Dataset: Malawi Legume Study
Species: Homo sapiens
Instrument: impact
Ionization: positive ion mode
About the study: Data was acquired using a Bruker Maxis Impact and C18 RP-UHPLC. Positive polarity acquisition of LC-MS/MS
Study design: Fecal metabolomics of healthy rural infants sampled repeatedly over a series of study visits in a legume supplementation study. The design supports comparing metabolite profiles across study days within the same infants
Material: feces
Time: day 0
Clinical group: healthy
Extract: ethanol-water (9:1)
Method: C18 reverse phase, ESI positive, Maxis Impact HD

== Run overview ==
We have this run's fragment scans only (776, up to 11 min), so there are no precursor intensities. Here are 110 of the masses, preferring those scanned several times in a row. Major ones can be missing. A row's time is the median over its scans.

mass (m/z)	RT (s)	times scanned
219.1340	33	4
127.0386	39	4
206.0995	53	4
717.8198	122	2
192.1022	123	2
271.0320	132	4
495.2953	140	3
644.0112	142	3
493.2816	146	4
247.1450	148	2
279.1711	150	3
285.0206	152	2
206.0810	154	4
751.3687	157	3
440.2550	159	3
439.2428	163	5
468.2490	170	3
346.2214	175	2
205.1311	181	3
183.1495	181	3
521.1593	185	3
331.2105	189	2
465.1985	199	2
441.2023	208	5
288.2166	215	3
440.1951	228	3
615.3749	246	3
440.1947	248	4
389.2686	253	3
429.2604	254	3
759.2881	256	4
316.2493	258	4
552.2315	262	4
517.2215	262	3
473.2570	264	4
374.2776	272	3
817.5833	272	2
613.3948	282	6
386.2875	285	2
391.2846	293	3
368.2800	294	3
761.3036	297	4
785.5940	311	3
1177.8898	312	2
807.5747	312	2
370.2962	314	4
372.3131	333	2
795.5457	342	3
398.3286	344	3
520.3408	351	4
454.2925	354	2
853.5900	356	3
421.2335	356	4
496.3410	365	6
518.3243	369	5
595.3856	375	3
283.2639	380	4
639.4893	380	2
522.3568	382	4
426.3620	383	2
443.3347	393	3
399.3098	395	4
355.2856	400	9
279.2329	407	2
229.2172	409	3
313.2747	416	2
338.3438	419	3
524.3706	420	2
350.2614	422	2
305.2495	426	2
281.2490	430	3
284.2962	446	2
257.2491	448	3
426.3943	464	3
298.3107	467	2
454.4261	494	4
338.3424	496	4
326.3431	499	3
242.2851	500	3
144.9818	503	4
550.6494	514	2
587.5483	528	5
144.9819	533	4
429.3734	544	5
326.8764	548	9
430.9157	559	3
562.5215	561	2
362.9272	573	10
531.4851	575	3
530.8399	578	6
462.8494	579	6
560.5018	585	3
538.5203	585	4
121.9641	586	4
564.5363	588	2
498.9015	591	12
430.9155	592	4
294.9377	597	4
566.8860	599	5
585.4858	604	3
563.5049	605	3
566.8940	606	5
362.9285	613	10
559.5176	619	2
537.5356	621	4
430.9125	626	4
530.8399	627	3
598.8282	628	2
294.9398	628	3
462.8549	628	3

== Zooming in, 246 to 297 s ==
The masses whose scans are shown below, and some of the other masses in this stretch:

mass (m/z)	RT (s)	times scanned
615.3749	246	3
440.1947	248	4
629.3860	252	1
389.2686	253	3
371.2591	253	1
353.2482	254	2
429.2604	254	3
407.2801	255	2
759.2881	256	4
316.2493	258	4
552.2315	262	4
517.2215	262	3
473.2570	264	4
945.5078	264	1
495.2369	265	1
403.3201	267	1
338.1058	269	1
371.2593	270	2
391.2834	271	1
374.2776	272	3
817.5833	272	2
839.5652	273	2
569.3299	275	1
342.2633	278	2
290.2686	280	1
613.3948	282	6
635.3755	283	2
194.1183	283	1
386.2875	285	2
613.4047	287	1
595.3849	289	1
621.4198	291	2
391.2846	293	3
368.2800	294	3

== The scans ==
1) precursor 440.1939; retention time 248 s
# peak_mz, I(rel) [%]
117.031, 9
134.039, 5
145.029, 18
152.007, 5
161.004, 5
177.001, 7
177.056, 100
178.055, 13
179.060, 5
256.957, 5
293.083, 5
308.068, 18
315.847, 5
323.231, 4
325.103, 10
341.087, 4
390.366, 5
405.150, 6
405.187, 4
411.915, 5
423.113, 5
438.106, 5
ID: Best ion formula, uncertain: C21H30NO9+. A better scan would help confirm this. (p = 0.70).
Assigned peaks:
- 145.029: C9H5O2+
- 177.056: C10H9O3+
- 293.083: C18H13O4+
- 341.087: C15H17O9+ (C6H13N lost)

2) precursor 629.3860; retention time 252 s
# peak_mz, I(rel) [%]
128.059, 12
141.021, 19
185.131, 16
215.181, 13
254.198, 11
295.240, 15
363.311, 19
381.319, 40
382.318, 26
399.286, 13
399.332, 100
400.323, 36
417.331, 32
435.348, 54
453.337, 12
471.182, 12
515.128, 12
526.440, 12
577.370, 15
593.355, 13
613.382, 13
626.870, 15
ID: Best ion formula, uncertain: C33H57O11+. A better scan would help confirm this.

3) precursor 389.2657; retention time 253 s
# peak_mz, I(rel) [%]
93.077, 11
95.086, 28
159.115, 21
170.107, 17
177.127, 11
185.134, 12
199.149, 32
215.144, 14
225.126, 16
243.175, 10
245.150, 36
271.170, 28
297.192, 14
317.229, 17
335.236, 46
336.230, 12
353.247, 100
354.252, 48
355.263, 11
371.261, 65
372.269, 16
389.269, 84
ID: Ion formula C24H37O4+; adduct and structure open. A better scan would help confirm this. (p = 0.91).
Candidates, with the chance of each:
- 3,12-Diketocholanic acid, CC(CCC(=O)O)C1CCC2C3CCC4CC(=O)CCC4(C)C3CC(=O)C12C as [M+H]+ (0.15)
- 7-Ketodeoxycholic acid, CC(CCC(=O)O)C1CCC2C3C(=O)CC4CC(O)CCC4(C)C3CC(O)C12C as [M+H-H2O]+ (0.04)
- something else (0.81)
Assigned peaks:
- 95.086: C7H11+
- 177.127: C12H17O+
- 199.149: C15H19+
- 215.144: C15H19O+
- 243.175: C17H23O+
- 271.170: C18H23O2+
- 317.229: C24H29+
- 335.236: C24H31O+ (3 H2O lost)
- 353.247: C24H33O2+ (2 H2O lost)
- 371.261: C24H35O3+ (H2O lost)
- 389.269: C24H37O4+ (precursor)

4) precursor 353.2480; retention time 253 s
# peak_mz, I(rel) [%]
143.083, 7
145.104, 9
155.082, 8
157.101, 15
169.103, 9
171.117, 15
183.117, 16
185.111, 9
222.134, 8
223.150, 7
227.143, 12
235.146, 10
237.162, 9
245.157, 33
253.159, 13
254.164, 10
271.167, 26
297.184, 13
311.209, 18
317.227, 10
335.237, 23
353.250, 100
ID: Best ion formula, uncertain: C24H33O2+. May be an in-source fragment.

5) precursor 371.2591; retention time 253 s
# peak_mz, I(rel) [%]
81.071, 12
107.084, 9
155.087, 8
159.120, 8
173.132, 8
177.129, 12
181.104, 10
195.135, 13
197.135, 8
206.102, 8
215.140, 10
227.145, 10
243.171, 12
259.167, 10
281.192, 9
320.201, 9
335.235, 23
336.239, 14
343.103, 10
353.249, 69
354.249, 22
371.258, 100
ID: Ion formula C24H35O3+; adduct and structure open. May be an in-source fragment.

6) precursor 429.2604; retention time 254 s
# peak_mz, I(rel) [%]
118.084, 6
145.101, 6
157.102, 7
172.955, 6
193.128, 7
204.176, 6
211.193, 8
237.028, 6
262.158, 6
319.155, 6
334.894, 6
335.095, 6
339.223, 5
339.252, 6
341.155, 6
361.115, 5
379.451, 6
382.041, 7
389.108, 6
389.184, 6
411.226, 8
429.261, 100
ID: Best ion formula, uncertain: C24H38NaO5+. A better scan would help confirm this.

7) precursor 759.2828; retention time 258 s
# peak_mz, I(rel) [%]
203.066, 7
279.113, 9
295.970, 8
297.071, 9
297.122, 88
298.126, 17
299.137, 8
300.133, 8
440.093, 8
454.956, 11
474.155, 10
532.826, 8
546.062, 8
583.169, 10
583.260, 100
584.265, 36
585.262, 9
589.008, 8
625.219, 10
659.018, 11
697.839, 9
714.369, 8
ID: Ion C39H43N4O12+, likely [M+H]+ of C39H42N4O12; structure open. (p = 0.74). Class: Tetrapyrroles and derivatives. A better scan would help confirm this.
Assigned peaks:
- 203.066: C7H11N2O5+
- 279.113: C17H15N2O2+
- 297.122: C17H17N2O3+
- 300.133: C16H18N3O3+
- 440.093: C17H18N3O11+
- 474.155: C27H24NO7+

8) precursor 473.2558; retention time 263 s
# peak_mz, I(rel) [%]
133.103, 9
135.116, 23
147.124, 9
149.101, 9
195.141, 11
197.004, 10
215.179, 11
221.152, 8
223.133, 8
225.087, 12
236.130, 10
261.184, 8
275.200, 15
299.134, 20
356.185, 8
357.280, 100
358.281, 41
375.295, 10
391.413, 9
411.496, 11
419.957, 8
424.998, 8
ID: Ion C24H41O7S+, likely [M+H]+ of C24H40O7S; structure open. (p = 0.78). Class: Steroids and steroid derivatives.
Candidates for C24H40O7S [M+H]+, with the chance of each:
- Ursodeoxycholic acid 3-sulfate, CC(CCC(=O)O)C1CCC2C3C(O)CC4CC(OS(=O)(=O)O)CCC4(C)C3CCC12C (0.07)
- Chenodeoxycholic acid sulfate, CC(CCC(=O)O)C1CCC2C3C(OS(=O)(=O)O)CC4CC(O)CCC4(C)C3CCC12C (0.04)
- something else (0.89)
Assigned peaks:
- 135.116: C10H15+
- 149.101: C7H17OS+
- 215.179: C16H23+
- 221.152: C14H21O2+
- 223.133: C13H19O3+
- 261.184: C17H25O2+
- 275.200: C18H27O2+
- 357.280: C21H41O2S+

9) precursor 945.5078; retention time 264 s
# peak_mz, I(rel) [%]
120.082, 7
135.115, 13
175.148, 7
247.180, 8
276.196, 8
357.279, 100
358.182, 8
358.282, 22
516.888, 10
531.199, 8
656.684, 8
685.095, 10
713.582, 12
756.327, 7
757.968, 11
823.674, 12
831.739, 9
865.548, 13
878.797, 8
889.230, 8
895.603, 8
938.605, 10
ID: Elutes with scan 8, and together they fit one molecule, C24H40O7S, as [M+H]+ there and [2M+H]+ here. So this ion is probably C48H81O14S2+.
Assigned peaks:
- 175.148: C13H19+
- 357.279: C24H37O2+
- 865.548: C48H81O11S+ (SO3 lost)

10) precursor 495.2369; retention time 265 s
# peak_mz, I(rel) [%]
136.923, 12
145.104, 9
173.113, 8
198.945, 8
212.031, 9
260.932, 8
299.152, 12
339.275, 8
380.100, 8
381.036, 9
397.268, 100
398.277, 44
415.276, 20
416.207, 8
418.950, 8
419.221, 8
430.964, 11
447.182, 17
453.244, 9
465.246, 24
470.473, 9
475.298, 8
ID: Appears at about the same time as scan 8, and the two masses fit one molecule, C24H40O7S, as [M+H]+ there and [M+Na]+ here. So this ion is probably C24H40NaO7S+.
Candidates for C24H40O7S [M+Na]+, with the chance of each:
- Ursodeoxycholic acid 3-sulfate, CC(CCC(=O)O)C1CCC2C3C(O)CC4CC(OS(=O)(=O)O)CCC4(C)C3CCC12C (0.14)
- CC(CCC(=O)O)C1CCC2C3CCC4CC(OS(=O)(=O)O)CCC4(C)C3CC(O)C12C (0.10)
- Chenodeoxycholic acid sulfate, CC(CCC(=O)O)C1CCC2C3C(OS(=O)(=O)O)CC4CC(O)CCC4(C)C3CCC12C (0.03)
- something else (0.73)
Assigned peaks:
- 145.104: C8H17S+
- 299.152: C12H27O6S+
- 397.268: C24H38NaO3+ (H2O4S lost)
- 419.221: C22H36NaO4S+ (C2H4O3 lost)

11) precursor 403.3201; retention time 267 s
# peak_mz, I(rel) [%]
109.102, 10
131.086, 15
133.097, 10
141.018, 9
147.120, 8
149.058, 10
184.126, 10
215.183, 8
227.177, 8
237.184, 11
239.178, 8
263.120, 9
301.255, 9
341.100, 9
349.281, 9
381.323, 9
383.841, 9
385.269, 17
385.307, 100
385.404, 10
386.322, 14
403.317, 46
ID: Best ion formula, uncertain: C26H43O3+.

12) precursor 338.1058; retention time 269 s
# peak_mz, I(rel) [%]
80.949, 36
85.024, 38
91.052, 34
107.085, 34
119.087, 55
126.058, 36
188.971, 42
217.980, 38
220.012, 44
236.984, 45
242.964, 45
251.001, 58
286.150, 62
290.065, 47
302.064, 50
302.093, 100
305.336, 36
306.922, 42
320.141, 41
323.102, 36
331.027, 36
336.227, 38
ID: Small ions: 107.085 C8H11+.

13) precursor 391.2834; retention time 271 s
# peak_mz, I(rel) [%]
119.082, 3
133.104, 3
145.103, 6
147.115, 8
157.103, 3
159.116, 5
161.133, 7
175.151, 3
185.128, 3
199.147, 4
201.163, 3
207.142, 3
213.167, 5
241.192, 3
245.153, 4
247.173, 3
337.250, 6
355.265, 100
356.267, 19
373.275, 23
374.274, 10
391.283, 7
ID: [M+H-H2O]+ of C24H40O5; probably cholic acid, CC(CCC(=O)O)C1CCC2C3C(O)CC4CC(O)CCC4(C)C3CC(O)C12C or a near isomer. (p = 0.76). Class: Steroids and steroid derivatives.
Candidates, with the chance of each:
- cholic acid, CC(CCC(=O)O)C1CCC2C3C(O)CC4CC(O)CCC4(C)C3CC(O)C12C as [M+H-H2O]+ (0.36)
- CC(CCC(=O)O)C1CCC2C3CCC4CC(O)CCC4(C)C34OC4CC12C as [M+H]+ (0.04)
- 3beta-Hydroxy-11-oxo-5beta-cholan-24-oic Acid, CC(CCC(=O)O)C1CCC2C3CCC4CC(O)CCC4(C)C3C(=O)CC12C as [M+H]+ (0.04)
- CC(CCC(=O)O)C1CCC2C3C(O)CC4CC(O)CCC4(C)C3C(O)CC12C as [M+H-H2O]+ (0.04)
- 3alpha,12alpha,15alpha-Trihydroxy-5beta-cholan-24-oic Acid, CC(CCC(=O)O)C1CC(O)C2C3CCC4CC(O)CCC4(C)C3CC(O)C12C as [M+H-H2O]+ (0.04)
- something else (0.48)
Assigned peaks:
- 159.116: C12H15+
- 161.133: C12H17+
- 337.250: C24H33O+ (3 H2O lost)
- 355.265: C24H35O2+ (2 H2O lost)
- 373.275: C24H37O3+ (H2O lost)
- 391.283: C24H39O4+ (precursor)

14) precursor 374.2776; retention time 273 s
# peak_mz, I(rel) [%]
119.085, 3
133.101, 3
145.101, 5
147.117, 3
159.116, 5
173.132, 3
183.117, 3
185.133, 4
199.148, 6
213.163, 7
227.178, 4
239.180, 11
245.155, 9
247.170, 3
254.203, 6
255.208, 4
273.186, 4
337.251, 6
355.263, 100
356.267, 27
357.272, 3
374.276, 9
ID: Small ions: 145.101 C11H13+. Formula candidates: C22H36N3O2+, score 0.21.

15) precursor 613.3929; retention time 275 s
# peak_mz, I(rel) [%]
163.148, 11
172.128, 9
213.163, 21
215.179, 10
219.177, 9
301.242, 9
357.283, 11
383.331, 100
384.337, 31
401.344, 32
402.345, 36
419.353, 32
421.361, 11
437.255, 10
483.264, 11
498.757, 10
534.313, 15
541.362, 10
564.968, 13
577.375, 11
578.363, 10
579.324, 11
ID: Best ion formula, uncertain: C33H57O10+. (p = 0.58).
Assigned peaks:
- 163.148: C12H19+
- 213.163: C16H21+
- 215.179: C16H23+
- 383.331: C27H43O+
- 401.344: C27H45O2+
- 419.353: C27H47O3+
- 437.255: C24H37O7+
- 577.375: C33H53O8+ (2 H2O lost)

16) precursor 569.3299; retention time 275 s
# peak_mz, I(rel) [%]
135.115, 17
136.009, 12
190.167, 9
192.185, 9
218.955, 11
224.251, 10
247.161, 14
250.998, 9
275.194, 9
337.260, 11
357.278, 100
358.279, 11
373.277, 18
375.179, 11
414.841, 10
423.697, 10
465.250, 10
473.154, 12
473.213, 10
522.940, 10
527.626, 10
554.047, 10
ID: Best ion formula, uncertain: C30H49O10+. (p = 0.53).
Assigned peaks:
- 337.260: C17H37O6+
- 357.278: C24H37O2+
- 373.277: C24H37O3+
- 465.250: C25H37O8+

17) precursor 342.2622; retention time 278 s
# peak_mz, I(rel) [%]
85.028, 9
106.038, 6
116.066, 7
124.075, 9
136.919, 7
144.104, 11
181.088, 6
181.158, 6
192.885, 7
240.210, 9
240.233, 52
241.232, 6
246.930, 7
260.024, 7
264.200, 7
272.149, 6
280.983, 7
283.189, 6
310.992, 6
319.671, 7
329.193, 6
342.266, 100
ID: Best ion formula, uncertain: C19H36NO4+. A better scan would help confirm this.

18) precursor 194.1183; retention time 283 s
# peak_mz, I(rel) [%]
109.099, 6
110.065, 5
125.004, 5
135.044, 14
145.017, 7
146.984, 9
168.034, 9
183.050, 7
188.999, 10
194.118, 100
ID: Best ion formula, uncertain: C11H16NO2+.

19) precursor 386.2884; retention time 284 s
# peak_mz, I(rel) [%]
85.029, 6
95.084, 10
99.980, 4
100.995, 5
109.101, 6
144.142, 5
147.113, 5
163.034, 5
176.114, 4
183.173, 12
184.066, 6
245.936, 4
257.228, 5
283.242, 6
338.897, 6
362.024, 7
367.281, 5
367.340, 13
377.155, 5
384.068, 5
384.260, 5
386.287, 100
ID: Ion formula C21H40NO5+; adduct and structure open. A better scan would help confirm this.

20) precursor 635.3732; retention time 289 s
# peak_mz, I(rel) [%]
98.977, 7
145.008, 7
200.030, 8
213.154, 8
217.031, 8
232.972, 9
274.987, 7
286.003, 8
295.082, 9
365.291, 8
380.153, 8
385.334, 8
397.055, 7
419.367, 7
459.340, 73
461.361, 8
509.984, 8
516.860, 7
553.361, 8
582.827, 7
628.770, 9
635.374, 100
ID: Best ion formula, uncertain: C33H56NaO10+. A better scan would help confirm this.

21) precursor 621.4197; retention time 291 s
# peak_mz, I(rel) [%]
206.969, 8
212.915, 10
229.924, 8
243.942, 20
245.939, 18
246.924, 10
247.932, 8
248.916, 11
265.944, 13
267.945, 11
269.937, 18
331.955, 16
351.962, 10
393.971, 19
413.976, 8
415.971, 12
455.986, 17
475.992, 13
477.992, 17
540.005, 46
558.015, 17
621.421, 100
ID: Ion formula C30H62NaO11+; adduct and structure open. Another ion of the same compound would help confirm this. Much of the strong signal is not assigned to this ion.

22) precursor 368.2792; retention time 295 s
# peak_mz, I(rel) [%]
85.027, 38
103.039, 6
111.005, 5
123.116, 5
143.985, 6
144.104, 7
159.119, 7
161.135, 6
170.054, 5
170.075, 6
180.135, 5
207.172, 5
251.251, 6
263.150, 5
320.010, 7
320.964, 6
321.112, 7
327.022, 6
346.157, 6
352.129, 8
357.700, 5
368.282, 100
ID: Ion formula C21H38NO4+; adduct and structure open.

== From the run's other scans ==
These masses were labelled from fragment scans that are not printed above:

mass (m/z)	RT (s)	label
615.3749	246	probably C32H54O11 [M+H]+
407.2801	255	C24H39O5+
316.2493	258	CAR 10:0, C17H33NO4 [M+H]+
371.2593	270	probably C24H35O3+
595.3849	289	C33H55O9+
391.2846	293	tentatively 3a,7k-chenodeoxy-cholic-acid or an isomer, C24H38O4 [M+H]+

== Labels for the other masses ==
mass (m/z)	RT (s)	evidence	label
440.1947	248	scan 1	tentatively C21H30NO9+
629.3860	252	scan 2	tentatively C33H57O11+
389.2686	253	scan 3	probably C24H37O4+
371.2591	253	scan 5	probably C24H35O3+
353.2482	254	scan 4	tentatively C24H33O2+
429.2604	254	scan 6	tentatively C24H38NaO5+
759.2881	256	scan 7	probably C39H42N4O12 [M+H]+
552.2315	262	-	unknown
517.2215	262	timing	probably [M+2Na-H]+ of the molecule that gives 473.2570 (C24H40O7S)
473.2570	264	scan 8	probably C24H40O7S [M+H]+
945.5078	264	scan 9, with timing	probably [2M+H]+ of the molecule that gives 473.2570 (C24H40O7S)
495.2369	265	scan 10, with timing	probably [M+Na]+ of the molecule that gives 473.2570 (C24H40O7S)
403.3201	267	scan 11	tentatively C26H43O3+
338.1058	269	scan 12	unknown
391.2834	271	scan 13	likely cholic acid or an isomer, C24H40O5 [M+H-H2O]+
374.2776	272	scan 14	unknown
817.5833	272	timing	probably [2M+H]+ of the molecule that gives 391.2834 (likely cholic acid or an isomer)
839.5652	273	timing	probably [2M+Na]+ of the molecule that gives 391.2834 (likely cholic acid or an isomer)
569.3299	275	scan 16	tentatively C30H49O10+
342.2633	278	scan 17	tentatively C19H36NO4+
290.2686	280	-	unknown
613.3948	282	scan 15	tentatively C33H57O10+
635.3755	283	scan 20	tentatively C33H56NaO10+
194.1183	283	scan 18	tentatively C11H16NO2+
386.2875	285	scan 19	probably C21H40NO5+
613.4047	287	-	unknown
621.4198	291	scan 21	probably C30H62NaO11+ (the spectrum may be mixed)
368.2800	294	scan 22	probably C21H38NO4+

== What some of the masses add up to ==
- At 264 s, 4 masses probably come from one molecule, C24H40O7S: 473.2570 [M+H]+, 495.2369 [M+Na]+, 517.2215 [M+2Na-H]+ and 945.5078 [2M+H]+.
- At 271 s, 3 masses probably come from one molecule, likely cholic acid or an isomer (C24H40O5): 391.2834 [M+H-H2O]+, 817.5833 [2M+H]+ and 839.5652 [2M+Na]+.